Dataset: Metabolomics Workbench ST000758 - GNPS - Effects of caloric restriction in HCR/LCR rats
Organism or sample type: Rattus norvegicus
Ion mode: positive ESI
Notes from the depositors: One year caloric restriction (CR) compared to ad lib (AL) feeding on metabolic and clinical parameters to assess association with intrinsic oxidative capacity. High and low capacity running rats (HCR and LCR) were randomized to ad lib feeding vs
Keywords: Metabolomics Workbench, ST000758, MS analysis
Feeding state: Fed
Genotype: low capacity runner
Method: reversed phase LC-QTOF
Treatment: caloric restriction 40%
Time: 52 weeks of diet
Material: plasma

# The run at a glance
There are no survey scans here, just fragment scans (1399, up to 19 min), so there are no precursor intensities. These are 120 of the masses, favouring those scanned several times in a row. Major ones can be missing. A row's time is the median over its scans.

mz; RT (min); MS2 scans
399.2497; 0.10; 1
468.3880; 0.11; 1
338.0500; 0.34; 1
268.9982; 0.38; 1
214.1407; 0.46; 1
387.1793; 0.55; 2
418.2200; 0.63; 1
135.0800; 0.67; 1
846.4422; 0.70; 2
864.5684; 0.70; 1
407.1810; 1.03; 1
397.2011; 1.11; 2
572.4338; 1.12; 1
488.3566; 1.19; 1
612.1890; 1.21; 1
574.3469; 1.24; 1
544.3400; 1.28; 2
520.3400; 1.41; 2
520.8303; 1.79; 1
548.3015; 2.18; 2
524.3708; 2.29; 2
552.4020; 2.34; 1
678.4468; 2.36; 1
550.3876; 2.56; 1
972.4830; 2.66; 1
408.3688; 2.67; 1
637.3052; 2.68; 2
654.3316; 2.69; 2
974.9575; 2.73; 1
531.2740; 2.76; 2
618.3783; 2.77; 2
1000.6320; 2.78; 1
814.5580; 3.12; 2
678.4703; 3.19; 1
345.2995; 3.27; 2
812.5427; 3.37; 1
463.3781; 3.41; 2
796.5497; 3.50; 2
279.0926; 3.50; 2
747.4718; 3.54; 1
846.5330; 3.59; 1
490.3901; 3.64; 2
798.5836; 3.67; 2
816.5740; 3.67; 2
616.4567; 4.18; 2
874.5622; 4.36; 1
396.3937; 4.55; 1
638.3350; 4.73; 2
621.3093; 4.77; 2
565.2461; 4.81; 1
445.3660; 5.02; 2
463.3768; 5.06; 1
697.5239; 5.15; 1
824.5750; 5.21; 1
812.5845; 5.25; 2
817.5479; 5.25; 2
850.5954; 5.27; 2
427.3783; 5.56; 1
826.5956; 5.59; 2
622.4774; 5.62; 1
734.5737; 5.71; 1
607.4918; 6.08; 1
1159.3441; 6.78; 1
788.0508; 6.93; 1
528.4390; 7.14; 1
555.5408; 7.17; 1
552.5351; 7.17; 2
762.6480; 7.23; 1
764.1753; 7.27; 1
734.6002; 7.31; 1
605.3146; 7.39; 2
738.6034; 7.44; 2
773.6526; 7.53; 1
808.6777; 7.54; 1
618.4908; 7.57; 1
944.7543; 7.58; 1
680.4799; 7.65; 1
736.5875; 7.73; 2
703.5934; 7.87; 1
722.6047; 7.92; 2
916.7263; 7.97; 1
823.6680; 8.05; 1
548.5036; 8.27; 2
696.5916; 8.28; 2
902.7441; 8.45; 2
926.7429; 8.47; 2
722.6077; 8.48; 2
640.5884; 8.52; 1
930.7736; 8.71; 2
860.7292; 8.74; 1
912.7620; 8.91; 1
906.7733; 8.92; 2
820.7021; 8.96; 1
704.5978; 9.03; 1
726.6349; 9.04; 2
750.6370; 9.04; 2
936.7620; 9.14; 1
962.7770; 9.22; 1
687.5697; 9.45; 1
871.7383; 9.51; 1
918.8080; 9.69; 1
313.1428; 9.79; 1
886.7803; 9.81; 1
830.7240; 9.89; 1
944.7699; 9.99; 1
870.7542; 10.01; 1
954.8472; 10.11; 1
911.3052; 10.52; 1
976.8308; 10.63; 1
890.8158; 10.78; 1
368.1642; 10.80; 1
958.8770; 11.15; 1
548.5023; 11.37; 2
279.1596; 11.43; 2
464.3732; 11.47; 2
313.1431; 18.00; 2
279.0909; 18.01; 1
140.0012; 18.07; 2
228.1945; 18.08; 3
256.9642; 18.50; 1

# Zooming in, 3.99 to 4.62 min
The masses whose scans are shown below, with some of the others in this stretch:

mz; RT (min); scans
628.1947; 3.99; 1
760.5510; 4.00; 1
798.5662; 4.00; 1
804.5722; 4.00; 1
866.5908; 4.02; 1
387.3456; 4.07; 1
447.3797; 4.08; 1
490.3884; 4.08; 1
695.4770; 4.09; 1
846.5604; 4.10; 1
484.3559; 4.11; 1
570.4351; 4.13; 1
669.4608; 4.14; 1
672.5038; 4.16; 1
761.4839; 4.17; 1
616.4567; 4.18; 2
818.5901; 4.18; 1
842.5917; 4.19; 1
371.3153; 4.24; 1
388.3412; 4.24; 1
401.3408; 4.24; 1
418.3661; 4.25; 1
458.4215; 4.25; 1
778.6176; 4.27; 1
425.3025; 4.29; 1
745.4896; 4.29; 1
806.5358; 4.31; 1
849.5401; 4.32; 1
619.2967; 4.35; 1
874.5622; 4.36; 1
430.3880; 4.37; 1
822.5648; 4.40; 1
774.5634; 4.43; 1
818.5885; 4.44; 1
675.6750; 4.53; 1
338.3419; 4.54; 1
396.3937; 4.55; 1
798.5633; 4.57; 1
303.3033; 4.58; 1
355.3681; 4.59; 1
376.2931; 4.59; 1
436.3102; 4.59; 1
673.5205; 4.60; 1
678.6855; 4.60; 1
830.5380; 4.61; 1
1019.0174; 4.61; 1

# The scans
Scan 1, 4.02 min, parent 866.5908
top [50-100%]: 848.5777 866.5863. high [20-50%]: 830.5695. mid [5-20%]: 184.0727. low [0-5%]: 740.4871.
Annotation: A weak lead: PC 40:6;O2, C48H84NO10P, [M+H]+. Confidence 0.59.
Annotated peaks:
  184.0727 = C5H15NO4P+
  830.5695 = C48H81NO8P+ (loss of 2 H2O)
  848.5777 = C48H83NO9P+ (loss of H2O)
  866.5863 = C48H85NO10P+ precursor

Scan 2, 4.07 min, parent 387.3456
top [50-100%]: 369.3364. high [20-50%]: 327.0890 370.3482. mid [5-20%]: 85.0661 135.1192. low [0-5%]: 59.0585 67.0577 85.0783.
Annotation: A weak lead: MG 20:0, C23H46O4, [M+H]+. A better scan would help confirm this. Confidence 0.55.
Annotated peaks:
  369.3364 = C23H45O3+ (loss of H2O)

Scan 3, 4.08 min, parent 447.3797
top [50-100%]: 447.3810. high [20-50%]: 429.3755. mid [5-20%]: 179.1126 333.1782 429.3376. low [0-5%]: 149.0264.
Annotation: Best ion formula, uncertain: C29H51O3+. A better scan would help confirm this.

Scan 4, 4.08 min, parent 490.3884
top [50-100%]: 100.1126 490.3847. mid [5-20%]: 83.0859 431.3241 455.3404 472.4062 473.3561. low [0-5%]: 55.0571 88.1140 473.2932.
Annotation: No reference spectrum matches. Formula candidates: C30H52NO4+ 0.29. Small ions: 100.1126 C6H14N+, 83.0859 C6H11+.

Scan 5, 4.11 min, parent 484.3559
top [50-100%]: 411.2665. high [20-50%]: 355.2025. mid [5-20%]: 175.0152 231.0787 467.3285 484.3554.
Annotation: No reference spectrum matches. Formula candidates: C27H51NO4P+ 0.76; C29H46N3O3+ 0.10. Assuming C27H51NO4P+: fragments: 467.3285 C27H48O4P+, 411.2665 C23H40O4P+, 355.2025 C19H32O4P+, 231.0787 C10H16O4P+, 175.0152 C6H8O4P+.

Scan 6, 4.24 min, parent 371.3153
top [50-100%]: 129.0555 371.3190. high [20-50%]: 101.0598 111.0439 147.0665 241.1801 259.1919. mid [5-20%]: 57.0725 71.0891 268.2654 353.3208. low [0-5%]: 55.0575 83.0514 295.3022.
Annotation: [M+H]+ of Di(2-ethylhexyl) adipate (C22H42O4); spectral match. C(C)C(CCCC)COC(=O)CCCCC(=O)OCC(CC)CCCC.
Annotated peaks:
  101.0598 = C5H9O2+
  111.0439 = C6H7O2+
  129.0555 = C6H9O3+
  147.0665 = C6H11O4+
  241.1801 = C14H25O3+ from *C(=O)CCCCC(=O)OCC(CC)CCCC
  259.1919 = C14H27O4+ from *OC(=O)CCCCC(=O)OCC(CC)CCCC
  371.3190 = C22H43O4+ precursor

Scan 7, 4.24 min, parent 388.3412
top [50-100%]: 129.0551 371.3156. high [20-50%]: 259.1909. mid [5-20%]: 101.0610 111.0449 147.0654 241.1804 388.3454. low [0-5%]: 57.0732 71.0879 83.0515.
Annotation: Comes out with scan 6, and together they fit one molecule, C22H42O4, as [M+H]+ there and [M+NH4]+ here. That would make the ion C22H46NO4+.
Annotated peaks:
  111.0449 = C6H7O2+
  129.0551 = C6H9O3+
  147.0654 = C6H11O4+
  259.1909 = C14H27O4+
  371.3156 = C22H43O4+ (loss of NH3)
  388.3454 = C22H46NO4+ precursor

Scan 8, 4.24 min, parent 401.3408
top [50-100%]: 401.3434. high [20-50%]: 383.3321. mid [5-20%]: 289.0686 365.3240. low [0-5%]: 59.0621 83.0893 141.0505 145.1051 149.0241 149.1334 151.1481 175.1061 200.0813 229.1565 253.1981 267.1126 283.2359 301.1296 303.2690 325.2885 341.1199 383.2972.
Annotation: Ion C27H45O2+, likely [M+H]+ of C27H44O2; structure open. Confidence 0.90. Likely class: Steroids and steroid derivatives.
Annotated peaks:
  149.1334 = C11H17+
  303.2690 = C21H35O+ (loss of C6H10O)
  325.2885 = C24H37+ (loss of C3H8O2)
  383.3321 = C27H43O+ (loss of H2O)
  401.3434 = C27H45O2+ precursor
Ranked candidates for C27H44O2 [M+H]+:
  alfacalcidol, C=C1C(=CC=C2CCCC3(C)C2CCC3C(C)CCCC(C)C)CC(O)CC1O (0.32)
  Colestolone, CC(C)CCCC(C)C1CC(=O)C2=C3CCC4CC(O)CCC4(C)C3CCC21C (0.08)
  Cholesta-5,7-diene-1,3-diol, CC(C)CCCC(C)C1CCC2C3=CC=C4CC(O)CC(O)C4(C)C3CCC21C (0.05)
  not listed (0.55)

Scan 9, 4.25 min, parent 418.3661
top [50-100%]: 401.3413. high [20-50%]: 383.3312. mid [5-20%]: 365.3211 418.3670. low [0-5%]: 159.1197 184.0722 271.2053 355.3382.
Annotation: Appears at about the same time as scan 8, and the two masses fit one molecule, C27H44O2, as [M+H]+ there and [M+NH4]+ here. [M+NH4]+ of C27H44O2; best candidate, uncertain: 7-Oxocholesterol, CC(C)CCCC(C)C1CCC2C3C(=O)C=C4CC(O)CCC4(C)C3CCC12C. Confidence 0.52. Likely class: Steroids and steroid derivatives.
Annotated peaks:
  355.3382 = C26H43+ (loss of CH5NO2)
  365.3211 = C27H41+ (loss of 2 H2O + NH3)
  383.3312 = C27H43O+ (loss of H2O + NH3)
  401.3413 = C27H45O2+ (loss of NH3)
  418.3670 = C27H48NO2+ precursor
Ranked candidates for C27H44O2 [M+NH4]+:
  7-Oxocholesterol, CC(C)CCCC(C)C1CCC2C3C(=O)C=C4CC(O)CCC4(C)C3CCC12C (0.52)
  CC(C)CCCC(C)C1CCC2C3CC(O)C4=CC(=O)CCC4(C)C3CCC12C (0.11)
  CC(C)CCCC(C)C1CCC2C3CCC45OC4C(=O)CCC5(C)C3CCC12C (0.06)
  CC(C)CCCC(C)C1CCC2C3CC(O)=C4CC5OC5CC4(C)C3CCC12C (0.03)
  not listed (0.28)

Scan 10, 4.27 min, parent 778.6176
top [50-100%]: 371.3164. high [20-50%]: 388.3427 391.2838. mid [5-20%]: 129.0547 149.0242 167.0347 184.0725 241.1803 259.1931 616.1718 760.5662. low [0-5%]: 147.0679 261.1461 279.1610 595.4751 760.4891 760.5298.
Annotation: Best ion formula, uncertain: C46H84NO8+. This ion alone may not settle the call. Confidence 0.67.
Annotated peaks:
  129.0547 = C6H9O3+
  149.0242 = C8H5O3+
  167.0347 = C8H7O4+
  241.1803 = C14H25O3+
  259.1931 = C17H25NO+•
  371.3164 = C22H43O4+
  388.3427 = C22H46NO4+
  391.2838 = C24H39O4+

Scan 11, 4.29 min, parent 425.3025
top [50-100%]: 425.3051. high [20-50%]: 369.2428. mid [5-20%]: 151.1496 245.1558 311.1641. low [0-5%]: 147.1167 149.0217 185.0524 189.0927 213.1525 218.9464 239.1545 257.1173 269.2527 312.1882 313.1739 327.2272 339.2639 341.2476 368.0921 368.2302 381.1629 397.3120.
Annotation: Best ion formula, uncertain: C28H41O3+. A better scan would help confirm this. Confidence 0.81.
Annotated peaks:
  311.1641 = C20H23O3+
  341.2476 = C23H33O2+ (loss of C5H8O)
  369.2428 = C24H33O3+ (loss of C4H8)
  397.3120 = C27H41O2+ (loss of CO)
  425.3051 = C28H41O3+ precursor

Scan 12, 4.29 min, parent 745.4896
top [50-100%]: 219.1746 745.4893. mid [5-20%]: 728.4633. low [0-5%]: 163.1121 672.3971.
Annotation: [M+NH4]+ of C44H61N3O6; best candidate, uncertain: CC(C)(C)c1cc(Cn2c(=O)n(Cc3cc(C(C)(C)C)c(O)c(C(C)(C)C)c3)c(=O)n(Cc3cc(C(C)(C)C)c(O)c(C(C)(C)C)c3)c2=O)ccc1O. Confidence 0.67.
Annotated peaks:
  163.1121 = C11H15O+
  219.1746 = C15H23O+
  728.4633 = C44H62N3O6+ (loss of NH3)
  745.4893 = C44H65N4O6+ precursor
Ranked candidates for C44H61N3O6 [M+NH4]+:
  CC(C)(C)c1cc(Cn2c(=O)n(Cc3cc(C(C)(C)C)c(O)c(C(C)(C)C)c3)c(=O)n(Cc3cc(C(C)(C)C)c(O)c(C(C)(C)C)c3)c2=O)ccc1O (0.67)
  not listed (0.33)

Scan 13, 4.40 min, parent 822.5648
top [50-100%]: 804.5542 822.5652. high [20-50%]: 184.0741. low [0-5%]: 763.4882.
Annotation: Likely the lipid PC 38:6;O (C46H80NO9P, [M+H]+). Confidence 0.83.
Annotated peaks:
  184.0741 = C5H15NO4P+
  804.5542 = C46H79NO8P+ (loss of H2O)
  822.5652 = C46H81NO9P+ precursor

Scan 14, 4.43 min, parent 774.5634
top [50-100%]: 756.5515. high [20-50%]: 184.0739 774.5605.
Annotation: Likely the lipid PC 34:2;O (C42H80NO9P, [M+H]+). Confidence 0.75.
Annotated peaks:
  184.0739 = C5H15NO4P+
  756.5515 = C42H79NO8P+ (loss of H2O)
  774.5605 = C42H81NO9P+ precursor

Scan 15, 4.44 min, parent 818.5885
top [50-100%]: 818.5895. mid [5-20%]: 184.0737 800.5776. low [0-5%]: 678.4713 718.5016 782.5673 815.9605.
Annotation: Ion C44H85NO10P+, likely [M+H]+ of C44H84NO10P; structure open. Confidence 0.80.
Annotated peaks:
  184.0737 = C5H15NO4P+
  678.4713 = C35H69NO9P+
  718.5016 = C38H73NO9P+
  782.5673 = C44H81NO8P+ (loss of 2 H2O)
  800.5776 = C44H83NO9P+ (loss of H2O)
  818.5895 = C44H85NO10P+ precursor

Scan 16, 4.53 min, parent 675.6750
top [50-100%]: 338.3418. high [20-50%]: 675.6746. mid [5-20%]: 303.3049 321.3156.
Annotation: Ion formula C44H87N2O2+; adduct and structure open. Confidence 0.98. Likely class: Fatty Acyls.
Annotated peaks:
  303.3049 = C22H39+
  321.3156 = C22H41O+
  338.3418 = C22H44NO+
  675.6746 = C44H87N2O2+ precursor

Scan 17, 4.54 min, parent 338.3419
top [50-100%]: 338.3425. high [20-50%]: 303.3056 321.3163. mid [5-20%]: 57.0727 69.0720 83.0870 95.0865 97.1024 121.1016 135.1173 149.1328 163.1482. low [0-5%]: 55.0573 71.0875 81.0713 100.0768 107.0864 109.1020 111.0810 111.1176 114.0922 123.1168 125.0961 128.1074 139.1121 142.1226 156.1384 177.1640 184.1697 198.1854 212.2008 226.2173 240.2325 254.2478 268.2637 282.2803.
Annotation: Ion formula C22H44NO+; adduct and structure open. Confidence 1.00. Likely class: Fatty Acyls.
Annotated peaks:
  95.0865 = C7H11+
  100.0768 = C5H10NO+
  107.0864 = C8H11+
  109.1020 = C8H13+
  111.0810 = C7H11O+
  111.1176 = C8H15+
  114.0922 = C6H12NO+
  121.1016 = C9H13+
  123.1168 = C9H15+
  125.0961 = C8H13O+
  128.1074 = C7H14NO+
  135.1173 = C10H15+
  139.1121 = C9H15O+
  142.1226 = C8H16NO+
  149.1328 = C11H17+
  156.1384 = C9H18NO+
  163.1482 = C12H19+
  177.1640 = C13H21+
  184.1697 = C11H22NO+
  198.1854 = C12H24NO+
  212.2008 = C13H26NO+
  226.2173 = C14H28NO+
  240.2325 = C15H30NO+ (loss of C7H14)
  254.2478 = C16H32NO+ (loss of C6H12)
  268.2637 = C17H34NO+ (loss of C5H10)
  282.2803 = C18H36NO+ (loss of C4H8)
  303.3056 = C22H39+ (loss of H2O + NH3)
  321.3163 = C22H41O+ (loss of NH3)
  338.3425 = C22H44NO+ precursor

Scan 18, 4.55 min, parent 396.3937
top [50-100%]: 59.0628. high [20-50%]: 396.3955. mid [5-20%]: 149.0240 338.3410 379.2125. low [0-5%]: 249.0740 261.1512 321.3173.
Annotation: Best ion formula, uncertain: C24H50N3O+. This ion alone may not settle the call. Much of the strong signal is not assigned to this ion.

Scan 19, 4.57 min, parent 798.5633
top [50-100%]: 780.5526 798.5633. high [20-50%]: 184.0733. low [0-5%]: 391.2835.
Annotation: Ion C44H81NO9P+, likely [M+H]+ of C44H80NO9P; structure open. Confidence 0.83.
Annotated peaks:
  184.0733 = C5H15NO4P+
  780.5526 = C44H79NO8P+ (loss of H2O)
  798.5633 = C44H81NO9P+ precursor

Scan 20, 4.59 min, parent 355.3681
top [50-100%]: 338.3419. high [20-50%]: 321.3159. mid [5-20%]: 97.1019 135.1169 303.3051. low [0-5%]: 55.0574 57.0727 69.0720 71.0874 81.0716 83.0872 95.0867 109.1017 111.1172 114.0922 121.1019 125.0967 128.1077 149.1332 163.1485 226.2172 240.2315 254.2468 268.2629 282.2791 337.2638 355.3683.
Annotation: Best ion formula, uncertain: C22H47N2O+. Confidence 0.81.
Annotated peaks:
  97.1019 = C7H13+
  135.1169 = C10H15+
  149.1332 = C11H17+
  338.3419 = C22H44NO+ (loss of NH3)
  355.3683 = C22H47N2O+ precursor

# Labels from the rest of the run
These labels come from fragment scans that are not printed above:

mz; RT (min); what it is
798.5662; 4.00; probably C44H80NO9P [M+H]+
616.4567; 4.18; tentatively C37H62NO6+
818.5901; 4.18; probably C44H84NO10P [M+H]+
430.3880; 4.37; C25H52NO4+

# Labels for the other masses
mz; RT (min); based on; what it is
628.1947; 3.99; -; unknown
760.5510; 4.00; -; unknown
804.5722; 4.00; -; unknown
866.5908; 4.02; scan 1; tentatively PC 40:6;O2, C48H84NO10P [M+H]+
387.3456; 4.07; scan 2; tentatively MG 20:0, C23H46O4 [M+H]+
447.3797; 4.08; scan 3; tentatively C29H51O3+
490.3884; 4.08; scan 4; unknown
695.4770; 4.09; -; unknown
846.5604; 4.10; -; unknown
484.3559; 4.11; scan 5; unknown
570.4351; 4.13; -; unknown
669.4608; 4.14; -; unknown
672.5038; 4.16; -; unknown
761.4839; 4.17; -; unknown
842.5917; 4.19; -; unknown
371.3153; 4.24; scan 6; putatively Di(2-ethylhexyl) adipate, C22H42O4 [M+H]+, usually a lab contaminant
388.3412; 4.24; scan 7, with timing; probably [M+NH4]+ of the molecule that gives 371.3153 (putatively Di(2-ethylhexyl) adipate), usually a lab contaminant
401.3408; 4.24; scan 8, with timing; probably [M+H]+ of the molecule that gives 418.3661 (tentatively 7-Oxocholesterol)
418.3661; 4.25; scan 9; tentatively 7-Oxocholesterol, C27H44O2 [M+NH4]+
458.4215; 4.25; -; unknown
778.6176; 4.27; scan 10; tentatively C46H84NO8+
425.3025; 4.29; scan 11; tentatively C28H41O3+
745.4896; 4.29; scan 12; tentatively CC(C)(C)c1cc(Cn2c(=O)n(Cc3cc(C(C)(C)C)c(O)c(C(C)(C)C)c3)c(=O)n(Cc3cc(C(C)(C)C)c(O)c(C(C)(C)C)c3)c2=O)ccc1O, C44H61N3O6 [M+NH4]+, usually a lab contaminant
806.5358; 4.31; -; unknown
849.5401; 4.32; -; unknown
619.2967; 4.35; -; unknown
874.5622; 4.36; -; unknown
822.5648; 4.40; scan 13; likely PC 38:6;O, C46H80NO9P [M+H]+
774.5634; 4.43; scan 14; likely PC 34:2;O, C42H80NO9P [M+H]+
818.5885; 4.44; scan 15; probably C44H84NO10P [M+H]+
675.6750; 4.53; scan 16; C44H87N2O2+
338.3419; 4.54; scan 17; C22H44NO+
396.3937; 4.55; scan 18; tentatively C24H50N3O+ (the spectrum may be mixed)
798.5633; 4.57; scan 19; probably C44H80NO9P [M+H]+
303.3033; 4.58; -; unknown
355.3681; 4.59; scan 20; tentatively C22H47N2O+
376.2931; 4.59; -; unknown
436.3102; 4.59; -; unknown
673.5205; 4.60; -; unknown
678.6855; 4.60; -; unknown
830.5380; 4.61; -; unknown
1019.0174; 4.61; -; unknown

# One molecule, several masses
- At 4.24 min, 2 masses probably come from one molecule, putatively Di(2-ethylhexyl) adipate (C22H42O4), usually a lab contaminant: 371.3153 [M+H]+ and 388.3412 [M+NH4]+.
- At 4.25 min, 2 masses probably come from one molecule, tentatively 7-Oxocholesterol (C27H44O2): 418.3661 [M+NH4]+ and 401.3408 [M+H]+.